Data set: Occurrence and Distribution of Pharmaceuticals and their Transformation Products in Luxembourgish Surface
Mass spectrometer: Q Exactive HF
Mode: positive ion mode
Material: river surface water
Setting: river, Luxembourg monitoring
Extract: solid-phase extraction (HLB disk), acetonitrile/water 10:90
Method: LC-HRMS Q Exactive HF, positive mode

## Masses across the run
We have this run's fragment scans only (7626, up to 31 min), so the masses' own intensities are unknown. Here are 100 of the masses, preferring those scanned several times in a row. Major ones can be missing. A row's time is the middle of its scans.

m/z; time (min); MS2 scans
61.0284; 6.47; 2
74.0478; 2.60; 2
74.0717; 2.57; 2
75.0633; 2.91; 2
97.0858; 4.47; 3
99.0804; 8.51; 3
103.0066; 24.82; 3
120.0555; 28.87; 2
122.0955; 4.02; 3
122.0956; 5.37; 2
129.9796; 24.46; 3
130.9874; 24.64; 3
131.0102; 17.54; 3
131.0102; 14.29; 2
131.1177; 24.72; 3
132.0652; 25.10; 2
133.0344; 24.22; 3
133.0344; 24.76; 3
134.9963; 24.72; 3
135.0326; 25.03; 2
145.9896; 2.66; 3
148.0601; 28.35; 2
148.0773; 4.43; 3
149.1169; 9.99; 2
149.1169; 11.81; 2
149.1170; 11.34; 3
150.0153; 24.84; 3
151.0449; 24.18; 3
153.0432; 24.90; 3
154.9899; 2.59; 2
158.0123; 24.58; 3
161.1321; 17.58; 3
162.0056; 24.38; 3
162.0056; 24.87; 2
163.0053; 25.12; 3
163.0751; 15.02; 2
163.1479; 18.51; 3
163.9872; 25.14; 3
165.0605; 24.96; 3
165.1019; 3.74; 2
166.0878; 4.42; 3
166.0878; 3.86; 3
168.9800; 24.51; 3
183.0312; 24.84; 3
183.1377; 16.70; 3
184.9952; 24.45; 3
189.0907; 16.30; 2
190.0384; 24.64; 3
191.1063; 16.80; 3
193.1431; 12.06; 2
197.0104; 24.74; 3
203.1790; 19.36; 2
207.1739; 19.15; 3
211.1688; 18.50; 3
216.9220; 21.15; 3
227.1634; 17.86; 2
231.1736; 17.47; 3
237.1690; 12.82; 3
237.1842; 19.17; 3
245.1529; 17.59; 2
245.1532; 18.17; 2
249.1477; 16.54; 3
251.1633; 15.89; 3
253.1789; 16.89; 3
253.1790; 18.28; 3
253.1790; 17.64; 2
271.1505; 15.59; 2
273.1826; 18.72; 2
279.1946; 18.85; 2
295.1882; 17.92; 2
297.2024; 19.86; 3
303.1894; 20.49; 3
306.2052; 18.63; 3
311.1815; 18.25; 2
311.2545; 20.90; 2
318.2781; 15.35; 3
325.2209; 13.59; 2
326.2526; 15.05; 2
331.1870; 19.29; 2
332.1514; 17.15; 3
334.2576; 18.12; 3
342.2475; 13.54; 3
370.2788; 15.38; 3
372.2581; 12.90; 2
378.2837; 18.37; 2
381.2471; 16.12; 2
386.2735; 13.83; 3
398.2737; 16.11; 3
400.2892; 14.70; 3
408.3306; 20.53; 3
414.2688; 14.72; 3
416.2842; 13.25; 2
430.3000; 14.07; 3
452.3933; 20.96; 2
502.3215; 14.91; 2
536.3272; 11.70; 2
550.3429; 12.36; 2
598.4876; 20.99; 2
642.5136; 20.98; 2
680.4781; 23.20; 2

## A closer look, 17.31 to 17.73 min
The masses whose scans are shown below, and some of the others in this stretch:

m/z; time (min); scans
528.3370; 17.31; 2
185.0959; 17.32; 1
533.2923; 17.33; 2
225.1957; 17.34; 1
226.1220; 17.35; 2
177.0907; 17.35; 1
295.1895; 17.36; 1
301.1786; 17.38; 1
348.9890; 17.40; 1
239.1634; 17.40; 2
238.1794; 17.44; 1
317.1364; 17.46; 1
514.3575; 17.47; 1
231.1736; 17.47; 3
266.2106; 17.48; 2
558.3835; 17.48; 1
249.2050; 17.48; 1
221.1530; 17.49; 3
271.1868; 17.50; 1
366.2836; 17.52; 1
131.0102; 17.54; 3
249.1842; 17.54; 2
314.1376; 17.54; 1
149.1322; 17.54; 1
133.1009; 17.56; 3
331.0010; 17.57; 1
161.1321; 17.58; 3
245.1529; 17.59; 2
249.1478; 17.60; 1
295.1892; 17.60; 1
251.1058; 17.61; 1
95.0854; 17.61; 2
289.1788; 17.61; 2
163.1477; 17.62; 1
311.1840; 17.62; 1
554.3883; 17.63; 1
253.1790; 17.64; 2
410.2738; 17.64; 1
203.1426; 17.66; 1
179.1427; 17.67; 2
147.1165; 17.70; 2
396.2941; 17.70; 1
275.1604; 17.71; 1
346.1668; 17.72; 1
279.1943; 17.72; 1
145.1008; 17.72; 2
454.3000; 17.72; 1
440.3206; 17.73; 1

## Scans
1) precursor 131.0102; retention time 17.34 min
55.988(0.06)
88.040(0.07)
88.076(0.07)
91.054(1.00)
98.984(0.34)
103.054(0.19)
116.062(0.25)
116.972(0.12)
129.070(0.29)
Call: Reads as inorganic or metal-containing ion. This scan alone may not settle the call.

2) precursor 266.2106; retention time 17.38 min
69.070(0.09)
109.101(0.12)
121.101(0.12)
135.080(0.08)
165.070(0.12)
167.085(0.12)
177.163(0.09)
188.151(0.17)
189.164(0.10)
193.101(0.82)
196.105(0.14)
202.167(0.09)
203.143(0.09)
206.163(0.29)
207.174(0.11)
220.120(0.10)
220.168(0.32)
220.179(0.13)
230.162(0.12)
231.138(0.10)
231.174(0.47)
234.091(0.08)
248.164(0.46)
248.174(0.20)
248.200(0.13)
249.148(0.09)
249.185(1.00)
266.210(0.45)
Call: Ion formula probably C16H28NO2+.

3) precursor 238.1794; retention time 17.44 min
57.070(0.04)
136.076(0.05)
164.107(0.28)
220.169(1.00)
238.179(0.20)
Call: Ion C14H24NO2+, likely [M+H]+ of C14H23NO2; structure open.
Annotated peaks: 238.179: C14H24NO2+ (precursor); 220.169: C14H22NO+ (loss of H2O); 164.107: C10H14NO+ (loss of C4H10O); 136.076: C8H10NO+ (loss of C6H14O); 57.070: C4H9+ (loss of C10H15NO2)

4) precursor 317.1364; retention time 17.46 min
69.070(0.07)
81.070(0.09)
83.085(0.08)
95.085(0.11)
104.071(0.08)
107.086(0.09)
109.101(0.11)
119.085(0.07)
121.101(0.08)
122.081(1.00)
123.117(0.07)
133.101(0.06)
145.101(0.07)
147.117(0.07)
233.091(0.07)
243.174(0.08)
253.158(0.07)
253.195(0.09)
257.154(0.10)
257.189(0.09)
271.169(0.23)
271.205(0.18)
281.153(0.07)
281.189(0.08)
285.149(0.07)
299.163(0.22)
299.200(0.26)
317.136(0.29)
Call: Ion formula probably C18H21O5+. The call may need more than this one scan.

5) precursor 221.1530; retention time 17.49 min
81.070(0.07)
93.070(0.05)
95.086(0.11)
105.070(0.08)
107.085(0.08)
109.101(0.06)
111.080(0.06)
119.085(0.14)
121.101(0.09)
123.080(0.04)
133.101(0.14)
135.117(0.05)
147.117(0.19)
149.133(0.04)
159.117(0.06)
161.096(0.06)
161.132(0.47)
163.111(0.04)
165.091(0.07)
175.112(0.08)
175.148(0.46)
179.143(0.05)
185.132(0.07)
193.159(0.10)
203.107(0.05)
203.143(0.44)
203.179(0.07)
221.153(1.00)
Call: Level 3: related to the [M+H-2H2O]+ ion of 5-hydroxyculmorin, CC1(C)C(O)CCC2(C)C3C(O)CC2(C)C(O)C31, with +O -CH2 (+1.9793 Da). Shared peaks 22, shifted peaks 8. That gives C14H21O2+. Treat the relationship as a lead only.
Annotated peaks: 221.153: C14H21O2+ (precursor); 203.143: C14H19O+ (loss of H2O); 193.159: C13H21O+ (loss of CO); 179.143: C12H19O+ (loss of C2H2O); 175.148: C13H19+ (loss of CH2O2); 175.112: C12H15O+ (loss of C2H6O); 165.091: C10H13O2+ (loss of C4H8); 163.111: C11H15O+ (loss of C3H6O); 161.132: C12H17+ (loss of C2H4O2); 161.096: C11H13O+ (loss of C3H8O); 159.117: C12H15+ (loss of C2H6O2); 149.133: C11H17+ (loss of C3H4O2); 147.117: C11H15+ (loss of C3H6O2); 135.117: C10H15+ (loss of C4H6O2); 133.101: C10H13+ (loss of C4H8O2); 123.080: C8H11O+ (loss of C6H10O); 121.101: C9H13+ (loss of C5H8O2); 119.085: C9H11+ (loss of C5H10O2); 111.080: C7H11O+ (loss of C7H10O); 109.101: C8H13+ (loss of C6H8O2); 107.085: C8H11+ (loss of C6H10O2); 105.070: C8H9+ (loss of C6H12O2); 95.086: C7H11+ (loss of C7H10O2); 93.070: C7H9+ (loss of C7H12O2); 81.070: C6H9+ (loss of C8H12O2)

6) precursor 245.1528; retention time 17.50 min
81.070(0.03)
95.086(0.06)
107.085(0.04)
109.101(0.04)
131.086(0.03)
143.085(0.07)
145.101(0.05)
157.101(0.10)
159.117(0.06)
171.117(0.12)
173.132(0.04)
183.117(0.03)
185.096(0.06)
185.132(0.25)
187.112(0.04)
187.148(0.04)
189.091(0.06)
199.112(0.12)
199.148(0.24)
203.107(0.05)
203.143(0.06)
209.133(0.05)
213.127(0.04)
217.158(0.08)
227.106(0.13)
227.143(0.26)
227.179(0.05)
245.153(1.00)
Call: Ion formula C16H21O2+; adduct and structure open.
Annotated peaks: 245.153: C16H21O2+ (precursor); 227.143: C16H19O+ (loss of H2O); 217.158: C15H21O+ (loss of CO); 213.127: C15H17O+ (loss of CH4O); 209.133: C16H17+ (loss of 2 H2O); 203.143: C14H19O+ (loss of C2H2O); 203.107: C13H15O2+ (loss of C3H6); 199.148: C15H19+ (loss of CH2O2); 199.112: C14H15O+ (loss of C2H6O); 189.091: C12H13O2+ (loss of C4H8); 187.148: C14H19+ (loss of C2H2O2); 187.112: C13H15O+ (loss of C3H6O); 185.132: C14H17+ (loss of C2H4O2); 185.096: C13H13O+ (loss of C3H8O); 183.117: C14H15+ (loss of C2H6O2); 173.132: C13H17+ (loss of C3H4O2); 171.117: C13H15+ (loss of C3H6O2); 159.117: C12H15+ (loss of C4H6O2); 157.101: C12H13+ (loss of C4H8O2); 145.101: C11H13+ (loss of C5H8O2); 143.085: C11H11+ (loss of C5H10O2); 131.086: C10H11+ (loss of C6H10O2); 109.101: C8H13+ (loss of C8H8O2); 107.085: C8H11+ (loss of C8H10O2); 95.086: C7H11+ (loss of C9H10O2); 81.070: C6H9+ (loss of C10H12O2)

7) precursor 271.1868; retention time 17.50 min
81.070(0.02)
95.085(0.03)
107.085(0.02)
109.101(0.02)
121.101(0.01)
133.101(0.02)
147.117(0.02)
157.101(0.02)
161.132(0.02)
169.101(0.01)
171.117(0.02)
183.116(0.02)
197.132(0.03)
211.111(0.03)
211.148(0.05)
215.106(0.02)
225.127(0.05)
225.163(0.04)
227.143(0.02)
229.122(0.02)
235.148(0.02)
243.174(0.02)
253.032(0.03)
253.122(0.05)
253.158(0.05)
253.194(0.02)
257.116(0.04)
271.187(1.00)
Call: Formula: undetermined. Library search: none.

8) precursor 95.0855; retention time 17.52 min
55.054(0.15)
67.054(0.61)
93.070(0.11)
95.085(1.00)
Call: Ion formula C7H11+; adduct and structure open.
Annotated peaks: 95.085: C7H11+ (precursor); 67.054: C5H7+ (loss of C2H4); 55.054: C4H7+ (loss of C3H4)

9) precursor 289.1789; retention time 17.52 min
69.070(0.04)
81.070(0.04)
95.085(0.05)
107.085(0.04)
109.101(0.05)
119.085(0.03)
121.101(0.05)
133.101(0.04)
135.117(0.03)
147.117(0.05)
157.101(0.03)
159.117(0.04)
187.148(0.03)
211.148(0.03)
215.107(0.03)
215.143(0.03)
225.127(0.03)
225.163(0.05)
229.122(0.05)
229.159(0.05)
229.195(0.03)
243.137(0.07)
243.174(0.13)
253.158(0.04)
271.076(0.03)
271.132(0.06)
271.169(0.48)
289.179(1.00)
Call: Ion formula C18H25O3+; adduct and structure open.
Annotated peaks: 289.179: C18H25O3+ (precursor); 271.169: C18H23O2+ (loss of H2O); 253.158: C18H21O+ (loss of 2 H2O); 243.174: C17H23O+ (loss of CH2O2); 243.137: C16H19O2+ (loss of C2H6O); 229.159: C16H21O+ (loss of C2H4O2); 229.122: C15H17O2+ (loss of C3H8O); 225.163: C17H21+ (loss of CH2O2 + H2O); 225.127: C16H17O+; 215.143: C15H19O+ (loss of C3H6O2); 215.107: C14H15O2+ (loss of C4H10O); 211.148: C16H19+ (loss of C2H6O3); 187.148: C14H19+ (loss of C4H6O3); 159.117: C12H15+ (loss of C6H10O3); 157.101: C12H13+ (loss of C6H12O3); 147.117: C11H15+ (loss of C7H10O3); 135.117: C10H15+ (loss of C8H10O3); 133.101: C10H13+ (loss of C8H12O3); 121.101: C9H13+ (loss of C9H12O3); 119.085: C9H11+ (loss of C9H14O3); 109.101: C8H13+ (loss of C10H12O3); 107.085: C8H11+ (loss of C10H14O3); 95.085: C7H11+ (loss of C11H14O3); 81.070: C6H9+; 69.070: C5H9+

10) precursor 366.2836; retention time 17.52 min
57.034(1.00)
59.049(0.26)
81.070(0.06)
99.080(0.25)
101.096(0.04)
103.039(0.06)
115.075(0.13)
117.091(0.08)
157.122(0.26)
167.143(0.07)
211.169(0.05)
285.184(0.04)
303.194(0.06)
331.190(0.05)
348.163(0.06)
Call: Ion C18H40NO6+, likely [M+NH4]+ of C18H36O6; structure open.
Annotated peaks: 167.143: C11H19O+; 157.122: C9H17O2+; 117.091: C6H13O2+; 115.075: C6H11O2+; 103.039: C4H7O3+; 101.096: C6H13O+; 99.080: C6H11O+; 81.070: C6H9+; 59.049: C3H7O+; 57.034: C3H5O+
Chance of each structure for C18H36O6 [M+NH4]+: 0.38 C=CCOCC(C)OCC(C)OCC(C)OCC(C)OCC(C)O; 0.17 C=CCOC(C)COC(C)COC(C)COC(C)COC(C)CO; 0.16 CC1COC(C)COC(C)COC(C)COC(C)COC(C)CO1; 0.29 other

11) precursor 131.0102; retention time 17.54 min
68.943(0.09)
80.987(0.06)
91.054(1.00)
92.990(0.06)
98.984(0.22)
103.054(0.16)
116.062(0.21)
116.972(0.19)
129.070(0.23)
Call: Reads as inorganic or metal-containing ion. This scan alone may not settle the call.

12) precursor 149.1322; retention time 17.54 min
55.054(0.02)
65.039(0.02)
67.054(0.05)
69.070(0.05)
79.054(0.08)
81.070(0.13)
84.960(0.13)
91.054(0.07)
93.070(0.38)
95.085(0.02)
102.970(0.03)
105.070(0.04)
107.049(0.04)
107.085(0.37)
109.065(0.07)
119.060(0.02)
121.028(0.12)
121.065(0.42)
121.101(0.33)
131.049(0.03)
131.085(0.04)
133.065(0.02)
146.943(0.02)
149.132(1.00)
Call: Ion formula C11H17+; adduct and structure open.
Annotated peaks: 149.132: C11H17+ (precursor); 121.101: C9H13+ (loss of C2H4); 107.085: C8H11+ (loss of C3H6); 105.070: C8H9+ (loss of C3H8); 95.085: C7H11+ (loss of C4H6); 93.070: C7H9+ (loss of C4H8); 91.054: C7H7+ (loss of C4H10); 81.070: C6H9+ (loss of C5H8); 79.054: C6H7+ (loss of C5H10); 69.070: C5H9+ (loss of C6H8); 67.054: C5H7+ (loss of C6H10); 65.039: C5H5+ (loss of C6H12); 55.054: C4H7+ (loss of C7H10)

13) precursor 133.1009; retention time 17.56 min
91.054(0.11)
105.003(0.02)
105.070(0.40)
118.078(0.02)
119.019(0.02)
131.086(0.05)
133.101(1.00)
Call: Ion formula C10H13+; adduct and structure open.
Annotated peaks: 133.101: C10H13+ (precursor); 105.070: C8H9+ (loss of C2H4); 91.054: C7H7+ (loss of C3H6)

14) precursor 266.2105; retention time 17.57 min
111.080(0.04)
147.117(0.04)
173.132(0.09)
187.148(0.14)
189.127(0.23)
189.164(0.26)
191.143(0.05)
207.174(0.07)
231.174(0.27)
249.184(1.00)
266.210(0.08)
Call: Ion formula C16H28NO2+; adduct and structure open.
Annotated peaks: 266.210: C16H28NO2+ (precursor); 249.184: C16H25O2+ (loss of NH3); 231.174: C16H23O+ (loss of H2O + NH3); 207.174: C14H23O+ (loss of C2H5NO); 191.143: C13H19O+ (loss of C3H9NO); 189.164: C14H21+ (loss of C2H7NO2); 189.127: C13H17O+; 187.148: C14H19+; 173.132: C13H17+; 147.117: C11H15+ (loss of C5H13NO2); 111.080: C7H11O+ (loss of C9H17NO)

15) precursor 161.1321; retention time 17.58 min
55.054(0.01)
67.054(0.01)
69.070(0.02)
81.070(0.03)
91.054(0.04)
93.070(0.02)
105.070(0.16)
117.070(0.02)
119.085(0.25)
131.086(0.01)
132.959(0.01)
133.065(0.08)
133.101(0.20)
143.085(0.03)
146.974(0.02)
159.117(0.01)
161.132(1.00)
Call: Ion formula C12H17+; adduct and structure open.
Annotated peaks: 161.132: C12H17+ (precursor); 133.101: C10H13+ (loss of C2H4); 131.086: C10H11+ (loss of C2H6); 119.085: C9H11+ (loss of C3H6); 117.070: C9H9+ (loss of C3H8); 105.070: C8H9+ (loss of C4H8); 93.070: C7H9+ (loss of C5H8); 91.054: C7H7+ (loss of C5H10); 81.070: C6H9+ (loss of C6H8); 69.070: C5H9+ (loss of C7H8); 67.054: C5H7+ (loss of C7H10); 55.054: C4H7+ (loss of C8H10)
Chance of each structure for C12H18O [M+H-H2O]+: 0.06 1-ethenyl-2-methyl-5-prop-1-en-2-ylcyclohex-2-en-1-ol, C=CC1(O)CC(C(=C)C)CC=C1C; 0.04 3-(6,6-dimethyl-2-bicyclo[3.1.1]hept-2-enyl)prop-2-en-1-ol, CC1(C)C2CC=C(C=CCO)C1C2; 0.90 other

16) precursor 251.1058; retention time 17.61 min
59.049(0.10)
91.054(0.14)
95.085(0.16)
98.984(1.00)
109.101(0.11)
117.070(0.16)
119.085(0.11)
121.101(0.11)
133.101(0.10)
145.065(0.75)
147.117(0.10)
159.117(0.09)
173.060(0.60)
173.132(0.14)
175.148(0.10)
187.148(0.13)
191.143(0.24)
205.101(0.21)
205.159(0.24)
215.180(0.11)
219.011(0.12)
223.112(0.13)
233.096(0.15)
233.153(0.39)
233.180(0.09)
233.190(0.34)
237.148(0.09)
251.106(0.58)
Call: Losses from the precursor: H2O to 233.096, CO to 223.112, CH2O2 to 205.101, C6H6 to 173.060. Low-mass fragments fit 173.132 C13H17+, 159.117 C12H15+, 147.117 C11H15+, 133.101 C10H13+, 121.101 C9H13+, 119.085 C9H11+, 117.070 C9H9+, 109.101 C8H13+, 95.085 C7H11+, 91.054 C7H7+, 59.049 C3H7O+. Formula: undetermined. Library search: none.

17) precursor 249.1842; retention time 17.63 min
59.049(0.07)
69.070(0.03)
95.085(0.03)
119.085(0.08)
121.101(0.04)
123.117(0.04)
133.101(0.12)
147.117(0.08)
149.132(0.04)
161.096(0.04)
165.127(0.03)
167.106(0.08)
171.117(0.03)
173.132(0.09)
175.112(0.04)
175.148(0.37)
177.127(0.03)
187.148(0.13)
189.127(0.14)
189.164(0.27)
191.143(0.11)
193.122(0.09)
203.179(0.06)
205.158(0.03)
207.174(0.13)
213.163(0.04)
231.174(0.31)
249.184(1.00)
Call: Ion formula C16H25O2+; adduct and structure open.
Annotated peaks: 249.184: C16H25O2+ (precursor); 231.174: C16H23O+ (loss of H2O); 213.163: C16H21+ (loss of 2 H2O); 207.174: C14H23O+ (loss of C2H2O); 205.158: C14H21O+ (loss of C2H4O); 203.179: C15H23+ (loss of CH2O2); 193.122: C12H17O2+ (loss of C4H8); 191.143: C13H19O+ (loss of C3H6O); 189.164: C14H21+ (loss of C2H4O2); 189.127: C13H17O+ (loss of C3H8O); 187.148: C14H19+ (loss of C2H6O2); 177.127: C12H17O+ (loss of C4H8O); 175.148: C13H19+ (loss of C3H6O2); 175.112: C12H15O+ (loss of C4H10O); 173.132: C13H17+ (loss of C3H8O2); 171.117: C13H15+; 167.106: C10H15O2+ (loss of C6H10); 165.127: C11H17O+ (loss of C5H8O); 161.096: C11H13O+ (loss of C5H12O); 149.132: C11H17+ (loss of C5H8O2); 147.117: C11H15+ (loss of C5H10O2); 133.101: C10H13+ (loss of C6H12O2); 123.117: C9H15+ (loss of C7H10O2); 121.101: C9H13+ (loss of C7H12O2); 119.085: C9H11+ (loss of C7H14O2); 95.085: C7H11+ (loss of C9H14O2); 69.070: C5H9+ (loss of C11H16O2); 59.049: C3H7O+ (loss of C13H18O)

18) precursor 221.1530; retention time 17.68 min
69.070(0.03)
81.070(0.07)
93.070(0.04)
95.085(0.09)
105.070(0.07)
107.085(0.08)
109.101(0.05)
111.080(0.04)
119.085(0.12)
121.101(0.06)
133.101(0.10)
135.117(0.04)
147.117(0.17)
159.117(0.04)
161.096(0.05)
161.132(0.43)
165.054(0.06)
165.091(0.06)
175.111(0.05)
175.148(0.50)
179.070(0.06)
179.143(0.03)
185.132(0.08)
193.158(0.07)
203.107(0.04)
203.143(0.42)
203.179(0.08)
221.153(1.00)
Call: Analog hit: Valerenic acid | CC(=CC1CCC(C)C2CCC(C)=C12)C(=O)O | [M+H]+ | delta -14.0157 | -CH2. (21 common, 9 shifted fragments) That gives C14H20O2 ([M+H]+). Likely change: one CH2 fewer (demethylated form or lower homolog). The link is tentative.
Annotated peaks: 221.153: C14H21O2+ (precursor); 203.143: C14H19O+ (loss of H2O); 185.132: C14H17+ (loss of 2 H2O); 175.148: C13H19+ (loss of CH2O2); 175.111: C12H15O+ (loss of C2H6O); 165.091: C10H13O2+ (loss of C4H8); 161.132: C12H17+ (loss of C2H4O2); 161.096: C11H13O+ (loss of C3H8O); 159.117: C12H15+ (loss of C2H6O2); 147.117: C11H15+ (loss of C3H6O2); 135.117: C10H15+ (loss of C4H6O2); 133.101: C10H13+ (loss of C4H8O2); 121.101: C9H13+ (loss of C5H8O2); 119.085: C9H11+ (loss of C5H10O2); 111.080: C7H11O+ (loss of C7H10O); 109.101: C8H13+ (loss of C6H8O2); 107.085: C8H11+ (loss of C6H10O2); 105.070: C8H9+ (loss of C6H12O2); 95.085: C7H11+ (loss of C7H10O2); 93.070: C7H9+ (loss of C7H12O2); 81.070: C6H9+ (loss of C8H12O2); 69.070: C5H9+ (loss of C9H12O2)

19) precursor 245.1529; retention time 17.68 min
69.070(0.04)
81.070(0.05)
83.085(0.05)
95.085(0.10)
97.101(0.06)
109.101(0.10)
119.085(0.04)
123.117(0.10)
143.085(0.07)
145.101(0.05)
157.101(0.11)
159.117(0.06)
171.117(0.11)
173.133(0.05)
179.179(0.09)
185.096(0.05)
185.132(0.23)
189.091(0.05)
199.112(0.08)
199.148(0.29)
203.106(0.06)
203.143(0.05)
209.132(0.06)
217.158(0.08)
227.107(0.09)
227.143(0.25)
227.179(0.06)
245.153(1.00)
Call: Ion formula C16H21O2+; adduct and structure open.
Annotated peaks: 245.153: C16H21O2+ (precursor); 227.143: C16H19O+ (loss of H2O); 217.158: C15H21O+ (loss of CO); 209.132: C16H17+ (loss of 2 H2O); 203.143: C14H19O+ (loss of C2H2O); 203.106: C13H15O2+ (loss of C3H6); 199.148: C15H19+ (loss of CH2O2); 199.112: C14H15O+ (loss of C2H6O); 189.091: C12H13O2+ (loss of C4H8); 185.132: C14H17+ (loss of C2H4O2); 185.096: C13H13O+ (loss of C3H8O); 173.133: C13H17+ (loss of C3H4O2); 171.117: C13H15+ (loss of C3H6O2); 159.117: C12H15+ (loss of C4H6O2); 157.101: C12H13+ (loss of C4H8O2); 145.101: C11H13+ (loss of C5H8O2); 143.085: C11H11+ (loss of C5H10O2); 123.117: C9H15+ (loss of C7H6O2); 119.085: C9H11+ (loss of C7H10O2); 109.101: C8H13+ (loss of C8H8O2); 97.101: C7H13+ (loss of C9H8O2); 95.085: C7H11+ (loss of C9H10O2); 83.085: C6H11+ (loss of C10H10O2); 81.070: C6H9+ (loss of C10H12O2); 69.070: C5H9+ (loss of C11H12O2)

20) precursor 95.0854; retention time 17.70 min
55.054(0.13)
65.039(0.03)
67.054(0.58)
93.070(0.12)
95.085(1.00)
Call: Ion formula C7H11+; adduct and structure open.
Annotated peaks: 95.085: C7H11+ (precursor); 67.054: C5H7+ (loss of C2H4); 65.039: C5H5+ (loss of C2H6); 55.054: C4H7+ (loss of C3H4)

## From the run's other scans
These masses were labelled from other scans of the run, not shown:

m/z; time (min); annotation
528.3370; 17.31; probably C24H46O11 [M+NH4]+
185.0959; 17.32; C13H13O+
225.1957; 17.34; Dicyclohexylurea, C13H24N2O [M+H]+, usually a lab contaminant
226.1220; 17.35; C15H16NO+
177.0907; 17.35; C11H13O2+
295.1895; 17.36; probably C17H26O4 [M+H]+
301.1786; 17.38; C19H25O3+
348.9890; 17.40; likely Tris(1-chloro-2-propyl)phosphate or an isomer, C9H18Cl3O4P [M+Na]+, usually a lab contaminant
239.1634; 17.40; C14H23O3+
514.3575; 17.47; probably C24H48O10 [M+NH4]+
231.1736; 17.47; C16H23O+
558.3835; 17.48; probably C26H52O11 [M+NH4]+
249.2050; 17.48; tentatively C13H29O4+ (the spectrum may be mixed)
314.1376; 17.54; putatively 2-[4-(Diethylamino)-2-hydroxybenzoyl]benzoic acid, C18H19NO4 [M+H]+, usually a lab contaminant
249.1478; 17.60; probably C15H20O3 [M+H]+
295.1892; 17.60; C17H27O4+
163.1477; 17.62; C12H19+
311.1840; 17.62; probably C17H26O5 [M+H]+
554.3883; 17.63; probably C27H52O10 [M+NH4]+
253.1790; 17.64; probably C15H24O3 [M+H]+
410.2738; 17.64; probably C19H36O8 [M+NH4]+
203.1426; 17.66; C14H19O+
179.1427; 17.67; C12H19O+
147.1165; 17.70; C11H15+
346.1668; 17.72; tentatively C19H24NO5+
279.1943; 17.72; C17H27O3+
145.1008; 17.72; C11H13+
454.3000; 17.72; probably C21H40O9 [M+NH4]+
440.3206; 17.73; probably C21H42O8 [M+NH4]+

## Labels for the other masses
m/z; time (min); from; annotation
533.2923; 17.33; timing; probably [M+Na]+ of the molecule that gives 528.3370 (C24H46O11)
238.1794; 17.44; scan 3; probably C14H23NO2 [M+H]+
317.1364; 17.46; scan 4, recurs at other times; tentatively C18H21O5+ (perhaps background, or a peak's tail)
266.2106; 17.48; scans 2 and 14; tentatively C16H28NO2+
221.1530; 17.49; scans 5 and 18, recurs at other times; probably C14H20O2 [M+H]+ (perhaps background, or a peak's tail)
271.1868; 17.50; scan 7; not assigned
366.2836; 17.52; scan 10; probably C18H36O6 [M+NH4]+
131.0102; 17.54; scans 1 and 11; probably an inorganic or metal-containing ion
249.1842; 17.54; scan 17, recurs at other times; C16H25O2+ (perhaps background, or a peak's tail)
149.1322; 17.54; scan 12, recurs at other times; C11H17+ (perhaps background, or a peak's tail)
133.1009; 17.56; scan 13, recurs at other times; C10H13+ (perhaps background, or a peak's tail)
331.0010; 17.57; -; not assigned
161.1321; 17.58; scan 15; C12H17+
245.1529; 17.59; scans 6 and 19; C16H21O2+
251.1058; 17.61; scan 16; not assigned
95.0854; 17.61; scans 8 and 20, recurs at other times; C7H11+ (perhaps background, or a peak's tail)
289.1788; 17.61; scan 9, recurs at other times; C18H25O3+ (perhaps background, or a peak's tail)
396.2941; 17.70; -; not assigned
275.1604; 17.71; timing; probably [M+Na]+ of the molecule that gives 253.1790 (C15H24O3)

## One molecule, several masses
- At 17.31 min, 2 masses probably come from one molecule, C24H46O11: 528.3370 [M+NH4]+ and 533.2923 [M+Na]+.
- At 17.64 min, 2 masses probably come from one molecule, C15H24O3: 253.1790 [M+H]+ and 275.1604 [M+Na]+.